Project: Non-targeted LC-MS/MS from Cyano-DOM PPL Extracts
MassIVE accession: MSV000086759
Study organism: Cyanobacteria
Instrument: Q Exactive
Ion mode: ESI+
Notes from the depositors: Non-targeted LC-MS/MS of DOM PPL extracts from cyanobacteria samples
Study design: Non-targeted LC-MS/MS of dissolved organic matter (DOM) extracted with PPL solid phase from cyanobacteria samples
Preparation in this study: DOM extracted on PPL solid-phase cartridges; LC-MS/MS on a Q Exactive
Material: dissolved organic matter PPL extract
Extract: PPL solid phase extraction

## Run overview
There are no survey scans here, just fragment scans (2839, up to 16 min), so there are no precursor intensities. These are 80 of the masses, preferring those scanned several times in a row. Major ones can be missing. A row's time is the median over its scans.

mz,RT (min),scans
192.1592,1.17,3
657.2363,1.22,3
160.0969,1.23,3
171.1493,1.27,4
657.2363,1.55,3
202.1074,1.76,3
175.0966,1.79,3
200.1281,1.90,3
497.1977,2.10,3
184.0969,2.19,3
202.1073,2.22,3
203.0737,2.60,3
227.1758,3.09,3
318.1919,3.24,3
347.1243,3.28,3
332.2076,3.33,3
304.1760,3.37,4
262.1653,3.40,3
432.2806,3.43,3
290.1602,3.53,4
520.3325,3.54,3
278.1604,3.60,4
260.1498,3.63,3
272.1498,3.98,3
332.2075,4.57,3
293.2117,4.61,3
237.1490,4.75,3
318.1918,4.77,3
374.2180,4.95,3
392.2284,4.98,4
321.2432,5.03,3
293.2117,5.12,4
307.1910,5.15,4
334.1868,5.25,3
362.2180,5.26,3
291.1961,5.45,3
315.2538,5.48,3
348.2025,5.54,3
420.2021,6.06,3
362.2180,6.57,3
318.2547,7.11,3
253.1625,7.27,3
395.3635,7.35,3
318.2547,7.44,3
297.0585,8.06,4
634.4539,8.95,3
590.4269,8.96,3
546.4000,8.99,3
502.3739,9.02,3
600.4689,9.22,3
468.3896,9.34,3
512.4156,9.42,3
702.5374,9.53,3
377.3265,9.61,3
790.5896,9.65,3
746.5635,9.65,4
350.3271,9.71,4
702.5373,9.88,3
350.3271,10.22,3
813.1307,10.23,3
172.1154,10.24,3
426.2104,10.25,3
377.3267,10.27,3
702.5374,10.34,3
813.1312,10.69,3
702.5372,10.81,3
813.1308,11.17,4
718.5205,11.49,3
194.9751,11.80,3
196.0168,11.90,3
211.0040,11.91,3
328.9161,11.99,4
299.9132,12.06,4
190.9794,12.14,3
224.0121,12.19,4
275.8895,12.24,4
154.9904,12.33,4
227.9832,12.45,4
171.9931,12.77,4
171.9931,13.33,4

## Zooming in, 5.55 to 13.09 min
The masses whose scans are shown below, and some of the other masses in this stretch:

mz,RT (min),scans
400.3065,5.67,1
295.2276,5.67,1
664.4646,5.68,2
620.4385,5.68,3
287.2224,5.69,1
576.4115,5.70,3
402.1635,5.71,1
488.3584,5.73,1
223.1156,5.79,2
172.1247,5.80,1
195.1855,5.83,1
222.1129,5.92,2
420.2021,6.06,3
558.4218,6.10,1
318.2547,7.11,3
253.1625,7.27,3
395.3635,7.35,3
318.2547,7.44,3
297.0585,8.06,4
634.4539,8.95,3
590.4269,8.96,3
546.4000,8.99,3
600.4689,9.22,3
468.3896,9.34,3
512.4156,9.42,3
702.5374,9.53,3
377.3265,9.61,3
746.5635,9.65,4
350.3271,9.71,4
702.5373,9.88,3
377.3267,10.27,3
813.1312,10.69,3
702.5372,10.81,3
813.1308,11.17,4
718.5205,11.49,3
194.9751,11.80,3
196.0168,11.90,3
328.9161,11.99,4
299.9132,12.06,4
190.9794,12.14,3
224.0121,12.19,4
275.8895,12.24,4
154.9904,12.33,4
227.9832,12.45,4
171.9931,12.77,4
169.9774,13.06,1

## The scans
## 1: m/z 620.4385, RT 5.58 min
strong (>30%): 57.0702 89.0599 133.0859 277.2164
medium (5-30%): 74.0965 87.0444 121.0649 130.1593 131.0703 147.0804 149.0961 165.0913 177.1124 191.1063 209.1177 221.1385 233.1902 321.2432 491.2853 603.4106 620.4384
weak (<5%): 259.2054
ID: The ion is C32H62NO10+. Estimated probability 1.00.
Peak formulas, by exact mass:
  57.0702 C4H9+
  87.0444 C4H7O2+
  89.0599 C4H9O2+
  121.0649 C8H9O+
  131.0703 C6H11O3+
  133.0859 C6H13O3+
  147.0804 C10H11O+
  149.0961 C10H13O+
  165.0913 C10H13O2+
  177.1124 C8H17O4+
  191.1063 C12H15O2+
  209.1177 C12H17O3+
  221.1385 C10H21O5+
  233.1902 C16H25O+
  277.2164 C18H29O2+
  321.2432 C20H33O3+
  491.2853 C24H43O10+
  603.4106 C32H59O10+ (NH3 lost)
  620.4384 C32H62NO10+ (precursor)

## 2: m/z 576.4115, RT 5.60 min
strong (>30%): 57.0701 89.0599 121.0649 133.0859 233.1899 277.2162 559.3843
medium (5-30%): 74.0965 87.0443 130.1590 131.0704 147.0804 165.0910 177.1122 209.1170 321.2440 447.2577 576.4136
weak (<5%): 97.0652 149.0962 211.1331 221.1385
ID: The ion is C30H58NO9+. Estimated probability 1.00.
Peak formulas, by exact mass:
  57.0701 C4H9+
  87.0443 C4H7O2+
  89.0599 C4H9O2+
  97.0652 C6H9O+
  121.0649 C8H9O+
  131.0704 C6H11O3+
  133.0859 C6H13O3+
  147.0804 C10H11O+
  165.0910 C10H13O2+
  177.1122 C8H17O4+
  209.1170 C12H17O3+
  211.1331 C12H19O3+
  221.1385 C10H21O5+
  233.1899 C16H25O+
  277.2162 C18H29O2+
  447.2577 C22H39O9+
  559.3843 C30H55O9+ (NH3 lost)
  576.4136 C30H58NO9+ (precursor)

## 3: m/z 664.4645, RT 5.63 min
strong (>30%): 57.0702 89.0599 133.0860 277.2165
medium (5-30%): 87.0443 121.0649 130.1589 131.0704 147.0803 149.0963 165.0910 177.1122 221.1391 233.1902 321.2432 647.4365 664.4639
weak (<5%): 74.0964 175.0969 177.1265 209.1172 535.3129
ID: The ion is C34H66NO11+. Estimated probability 1.00.
Peak formulas, by exact mass:
  57.0702 C4H9+
  87.0443 C4H7O2+
  89.0599 C4H9O2+
  121.0649 C8H9O+
  131.0704 C6H11O3+
  133.0860 C6H13O3+
  147.0803 C10H11O+
  149.0963 C10H13O+
  165.0910 C10H13O2+
  177.1122 C8H17O4+
  209.1172 C12H17O3+
  221.1391 C10H21O5+
  233.1902 C16H25O+
  277.2165 C18H29O2+
  321.2432 C20H33O3+
  647.4365 C34H63O11+ (NH3 lost)
  664.4639 C34H66NO11+ (precursor)

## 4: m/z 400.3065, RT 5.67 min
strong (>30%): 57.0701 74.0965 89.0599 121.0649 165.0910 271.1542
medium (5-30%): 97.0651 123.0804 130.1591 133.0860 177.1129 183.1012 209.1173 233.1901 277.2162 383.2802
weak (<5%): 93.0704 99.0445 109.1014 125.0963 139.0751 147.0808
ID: The ion is C22H42NO5+. Estimated probability 1.00.
Peak formulas, by exact mass:
  57.0701 C4H9+
  93.0704 C7H9+
  97.0651 C6H9O+
  121.0649 C8H9O+
  123.0804 C8H11O+
  139.0751 C8H11O2+
  165.0910 C10H13O2+
  183.1012 C10H15O3+
  209.1173 C12H17O3+
  271.1542 C14H23O5+
  383.2802 C22H39O5+ (NH3 lost)

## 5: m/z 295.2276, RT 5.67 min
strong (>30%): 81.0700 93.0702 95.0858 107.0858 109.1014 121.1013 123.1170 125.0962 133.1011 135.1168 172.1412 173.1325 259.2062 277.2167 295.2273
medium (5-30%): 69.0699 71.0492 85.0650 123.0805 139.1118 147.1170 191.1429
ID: The ion is C18H31O3+. Estimated probability 1.00.
Peak formulas, by exact mass:
  69.0699 C5H9+
  71.0492 C4H7O+
  81.0700 C6H9+
  85.0650 C5H9O+
  93.0702 C7H9+
  95.0858 C7H11+
  107.0858 C8H11+
  109.1014 C8H13+
  121.1013 C9H13+
  123.0805 C8H11O+
  123.1170 C9H15+
  125.0962 C8H13O+
  133.1011 C10H13+
  135.1168 C10H15+
  139.1118 C9H15O+
  147.1170 C11H15+
  191.1429 C13H19O+
  259.2062 C18H27O+ (2 H2O lost)
  277.2167 C18H29O2+ (H2O lost)
  295.2273 C18H31O3+ (precursor)

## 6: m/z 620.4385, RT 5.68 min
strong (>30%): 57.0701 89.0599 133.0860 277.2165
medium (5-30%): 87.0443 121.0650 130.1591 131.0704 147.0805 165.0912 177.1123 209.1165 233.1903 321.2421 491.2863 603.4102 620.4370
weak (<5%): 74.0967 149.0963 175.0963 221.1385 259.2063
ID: The ion is C32H62NO10+. Estimated probability 1.00.
Peak formulas, by exact mass:
  57.0701 C4H9+
  87.0443 C4H7O2+
  89.0599 C4H9O2+
  121.0650 C8H9O+
  131.0704 C6H11O3+
  133.0860 C6H13O3+
  147.0805 C10H11O+
  165.0912 C10H13O2+
  177.1123 C8H17O4+
  209.1165 C12H17O3+
  221.1385 C10H21O5+
  233.1903 C16H25O+
  277.2165 C18H29O2+
  321.2421 C20H33O3+
  491.2863 C24H43O10+
  603.4102 C32H59O10+ (NH3 lost)
  620.4370 C32H62NO10+ (precursor)

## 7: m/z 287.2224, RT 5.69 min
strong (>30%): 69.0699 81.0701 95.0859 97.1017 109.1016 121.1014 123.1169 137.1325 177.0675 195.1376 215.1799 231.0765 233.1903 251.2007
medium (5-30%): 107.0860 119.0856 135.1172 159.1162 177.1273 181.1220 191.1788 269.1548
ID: Likely formula C16H30O4 ([M+H]+, ion C16H31O4+). Estimated probability 0.95.
Peak formulas, by exact mass:
  69.0699 C5H9+
  81.0701 C6H9+
  95.0859 C7H11+
  97.1017 C7H13+
  107.0860 C8H11+
  109.1016 C8H13+
  119.0856 C9H11+
  121.1014 C9H13+
  123.1169 C9H15+
  135.1172 C10H15+
  137.1325 C10H17+
  191.1788 C14H23+
  215.1799 C16H23+
  233.1903 C16H25O+ (3 H2O lost)
  251.2007 C16H27O2+ (2 H2O lost)

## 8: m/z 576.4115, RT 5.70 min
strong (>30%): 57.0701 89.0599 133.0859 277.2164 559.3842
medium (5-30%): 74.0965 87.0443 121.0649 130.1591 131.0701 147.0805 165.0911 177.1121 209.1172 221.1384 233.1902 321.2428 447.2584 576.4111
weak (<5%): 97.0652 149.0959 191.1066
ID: The ion is C30H58NO9+. Estimated probability 1.00.
Peak formulas, by exact mass:
  57.0701 C4H9+
  87.0443 C4H7O2+
  89.0599 C4H9O2+
  97.0652 C6H9O+
  121.0649 C8H9O+
  131.0701 C6H11O3+
  133.0859 C6H13O3+
  147.0805 C10H11O+
  149.0959 C10H13O+
  165.0911 C10H13O2+
  177.1121 C8H17O4+
  209.1172 C12H17O3+
  221.1384 C10H21O5+
  233.1902 C16H25O+
  277.2164 C18H29O2+
  447.2584 C22H39O9+
  559.3842 C30H55O9+ (NH3 lost)
  576.4111 C30H58NO9+ (precursor)

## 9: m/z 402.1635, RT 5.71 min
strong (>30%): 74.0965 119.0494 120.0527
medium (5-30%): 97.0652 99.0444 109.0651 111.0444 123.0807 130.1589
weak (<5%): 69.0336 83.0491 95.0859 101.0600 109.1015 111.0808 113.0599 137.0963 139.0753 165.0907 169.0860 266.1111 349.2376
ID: Low-mass fragments fit 130.1589 C8H20N+, 74.0965 C4H12N+.

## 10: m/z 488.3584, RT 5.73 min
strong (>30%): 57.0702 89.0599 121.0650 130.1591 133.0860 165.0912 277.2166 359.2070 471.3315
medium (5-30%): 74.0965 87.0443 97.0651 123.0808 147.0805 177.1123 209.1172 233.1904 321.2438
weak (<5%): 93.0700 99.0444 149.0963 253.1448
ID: The ion is C26H50NO7+. Estimated probability 1.00.
Peak formulas, by exact mass:
  57.0702 C4H9+
  87.0443 C4H7O2+
  93.0700 C7H9+
  97.0651 C6H9O+
  121.0650 C8H9O+
  123.0808 C8H11O+
  147.0805 C10H11O+
  165.0912 C10H13O2+
  209.1172 C12H17O3+
  233.1904 C16H25O+
  359.2070 C18H31O7+
  471.3315 C26H47O7+ (NH3 lost)

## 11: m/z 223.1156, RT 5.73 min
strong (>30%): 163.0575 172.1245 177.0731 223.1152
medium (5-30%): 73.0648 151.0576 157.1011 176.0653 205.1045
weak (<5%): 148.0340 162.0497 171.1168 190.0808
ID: Likely formula C13H18OS ([M+H]+, ion C13H19OS+). Estimated probability 0.92.
Peak formulas, by exact mass:
  73.0648 C4H9O+
  151.0576 C9H11S+ (C4H8O lost)
  157.1011 C12H13+
  163.0575 C10H11S+ (C3H8O lost)
  172.1245 C13H16+•
  176.0653 C11H12S+•
  177.0731 C11H13S+ (C2H6O lost)
  205.1045 C13H17S+ (H2O lost)
  223.1152 C13H19OS+ (precursor)

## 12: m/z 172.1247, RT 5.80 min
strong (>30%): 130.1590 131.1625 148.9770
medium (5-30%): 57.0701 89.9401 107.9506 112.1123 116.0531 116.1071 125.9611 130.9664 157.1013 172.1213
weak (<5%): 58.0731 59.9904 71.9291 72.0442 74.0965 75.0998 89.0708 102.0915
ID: Low-mass fragments fit 157.1013 C12H13+.

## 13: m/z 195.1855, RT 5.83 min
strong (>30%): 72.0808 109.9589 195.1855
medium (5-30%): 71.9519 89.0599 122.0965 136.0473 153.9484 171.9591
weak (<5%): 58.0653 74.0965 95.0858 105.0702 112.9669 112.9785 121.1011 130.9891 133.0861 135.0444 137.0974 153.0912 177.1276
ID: Low-mass fragments fit 122.0965 C8H12N+, 95.0858 C7H11+, 74.0965 C4H12N+, 72.0808 C4H10N+, 58.0653 C3H8N+.

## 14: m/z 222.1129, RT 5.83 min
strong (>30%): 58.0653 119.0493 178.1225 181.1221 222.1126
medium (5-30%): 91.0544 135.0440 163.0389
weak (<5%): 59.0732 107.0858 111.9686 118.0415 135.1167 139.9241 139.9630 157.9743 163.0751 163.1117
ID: The ion is C12H16NO3+. Estimated probability 0.97.
Peak formulas, by exact mass:
  58.0653 C3H8N+
  91.0544 C7H7+
  119.0493 C8H7O+
  135.0440 C8H7O2+ (C4H9NO lost)
  135.1167 C10H15+ (C2HNO3 lost)
  163.0389 C9H7O3+ (C3H9N lost)
  163.0751 C10H11O2+ (C2H5NO lost)
  163.1117 C11H15O+ (CHNO2 lost)
  178.1225 C11H16NO+ (CO2 lost)
  222.1126 C12H16NO3+ (precursor)

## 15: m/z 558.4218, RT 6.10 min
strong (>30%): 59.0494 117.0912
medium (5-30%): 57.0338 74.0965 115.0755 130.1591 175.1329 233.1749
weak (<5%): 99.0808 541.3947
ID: Likely PPG (9), CC(O)COC(C)COC(C)COC(C)COC(C)COC(C)COC(C)COC(C)COC(C)CO (C27H56O10, [M+NH4]+). Estimated probability 0.88.
Chance of each structure for C27H56O10 [M+NH4]+:
  PPG (9), CC(O)COC(C)COC(C)COC(C)COC(C)COC(C)COC(C)COC(C)COC(C)CO (0.88)
  other (0.12)
Peak formulas, by exact mass:
  57.0338 C3H5O+
  59.0494 C3H7O+
  115.0755 C6H11O2+
  117.0912 C6H13O2+
  175.1329 C9H19O3+
  233.1749 C12H25O4+

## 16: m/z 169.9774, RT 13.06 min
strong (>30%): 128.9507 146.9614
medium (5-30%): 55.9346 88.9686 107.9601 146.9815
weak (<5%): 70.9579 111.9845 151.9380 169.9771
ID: Likely inorganic or metal-containing ion. Estimated probability 0.80.

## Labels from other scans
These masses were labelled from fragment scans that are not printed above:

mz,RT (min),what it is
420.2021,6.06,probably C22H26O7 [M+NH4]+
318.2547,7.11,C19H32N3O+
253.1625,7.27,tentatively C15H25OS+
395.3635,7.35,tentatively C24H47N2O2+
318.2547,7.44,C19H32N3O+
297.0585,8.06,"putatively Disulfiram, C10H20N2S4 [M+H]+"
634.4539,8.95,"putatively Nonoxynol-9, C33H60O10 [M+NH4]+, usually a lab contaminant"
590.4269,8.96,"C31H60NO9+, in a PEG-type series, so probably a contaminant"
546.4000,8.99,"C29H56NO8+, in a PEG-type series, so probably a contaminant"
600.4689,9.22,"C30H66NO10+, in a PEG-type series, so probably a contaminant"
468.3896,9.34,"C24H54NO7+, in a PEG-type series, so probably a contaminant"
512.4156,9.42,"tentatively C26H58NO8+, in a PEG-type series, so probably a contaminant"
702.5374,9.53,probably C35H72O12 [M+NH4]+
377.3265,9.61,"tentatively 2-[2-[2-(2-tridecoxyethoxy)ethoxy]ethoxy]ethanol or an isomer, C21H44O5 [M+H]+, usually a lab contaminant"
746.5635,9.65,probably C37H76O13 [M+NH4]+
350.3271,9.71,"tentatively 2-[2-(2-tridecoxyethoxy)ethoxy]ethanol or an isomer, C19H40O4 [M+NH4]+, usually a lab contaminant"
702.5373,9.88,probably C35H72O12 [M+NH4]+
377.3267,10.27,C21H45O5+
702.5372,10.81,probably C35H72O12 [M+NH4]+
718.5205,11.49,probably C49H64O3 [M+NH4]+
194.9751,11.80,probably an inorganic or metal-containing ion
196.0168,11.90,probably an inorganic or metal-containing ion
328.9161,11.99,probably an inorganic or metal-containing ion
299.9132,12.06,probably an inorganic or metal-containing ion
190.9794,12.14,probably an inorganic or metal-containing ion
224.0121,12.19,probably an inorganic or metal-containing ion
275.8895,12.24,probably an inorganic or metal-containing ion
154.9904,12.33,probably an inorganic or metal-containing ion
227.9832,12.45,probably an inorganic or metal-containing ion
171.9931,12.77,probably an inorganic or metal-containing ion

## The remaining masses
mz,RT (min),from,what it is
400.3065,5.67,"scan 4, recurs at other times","C22H42NO5+ (perhaps background, or a peak's tail)"
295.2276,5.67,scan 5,C18H31O3+
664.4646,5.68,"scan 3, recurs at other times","C34H66NO11+ (perhaps background, or a peak's tail)"
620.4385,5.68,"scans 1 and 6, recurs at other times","C32H62NO10+ (perhaps background, or a peak's tail)"
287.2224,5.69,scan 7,probably C16H30O4 [M+H]+
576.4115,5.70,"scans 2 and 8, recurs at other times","C30H58NO9+ (perhaps background, or a peak's tail)"
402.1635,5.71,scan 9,unassigned
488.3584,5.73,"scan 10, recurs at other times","C26H50NO7+ (perhaps background, or a peak's tail)"
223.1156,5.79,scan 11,probably C13H18OS [M+H]+
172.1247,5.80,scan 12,unassigned
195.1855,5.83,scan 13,unassigned
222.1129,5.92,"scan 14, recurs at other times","C12H16NO3+ (perhaps background, or a peak's tail)"
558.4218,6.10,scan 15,"likely PPG (9), C27H56O10 [M+NH4]+, usually a lab contaminant"
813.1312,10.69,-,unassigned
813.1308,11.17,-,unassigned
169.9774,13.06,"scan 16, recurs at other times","probably an inorganic or metal-containing ion (perhaps background, or a peak's tail)"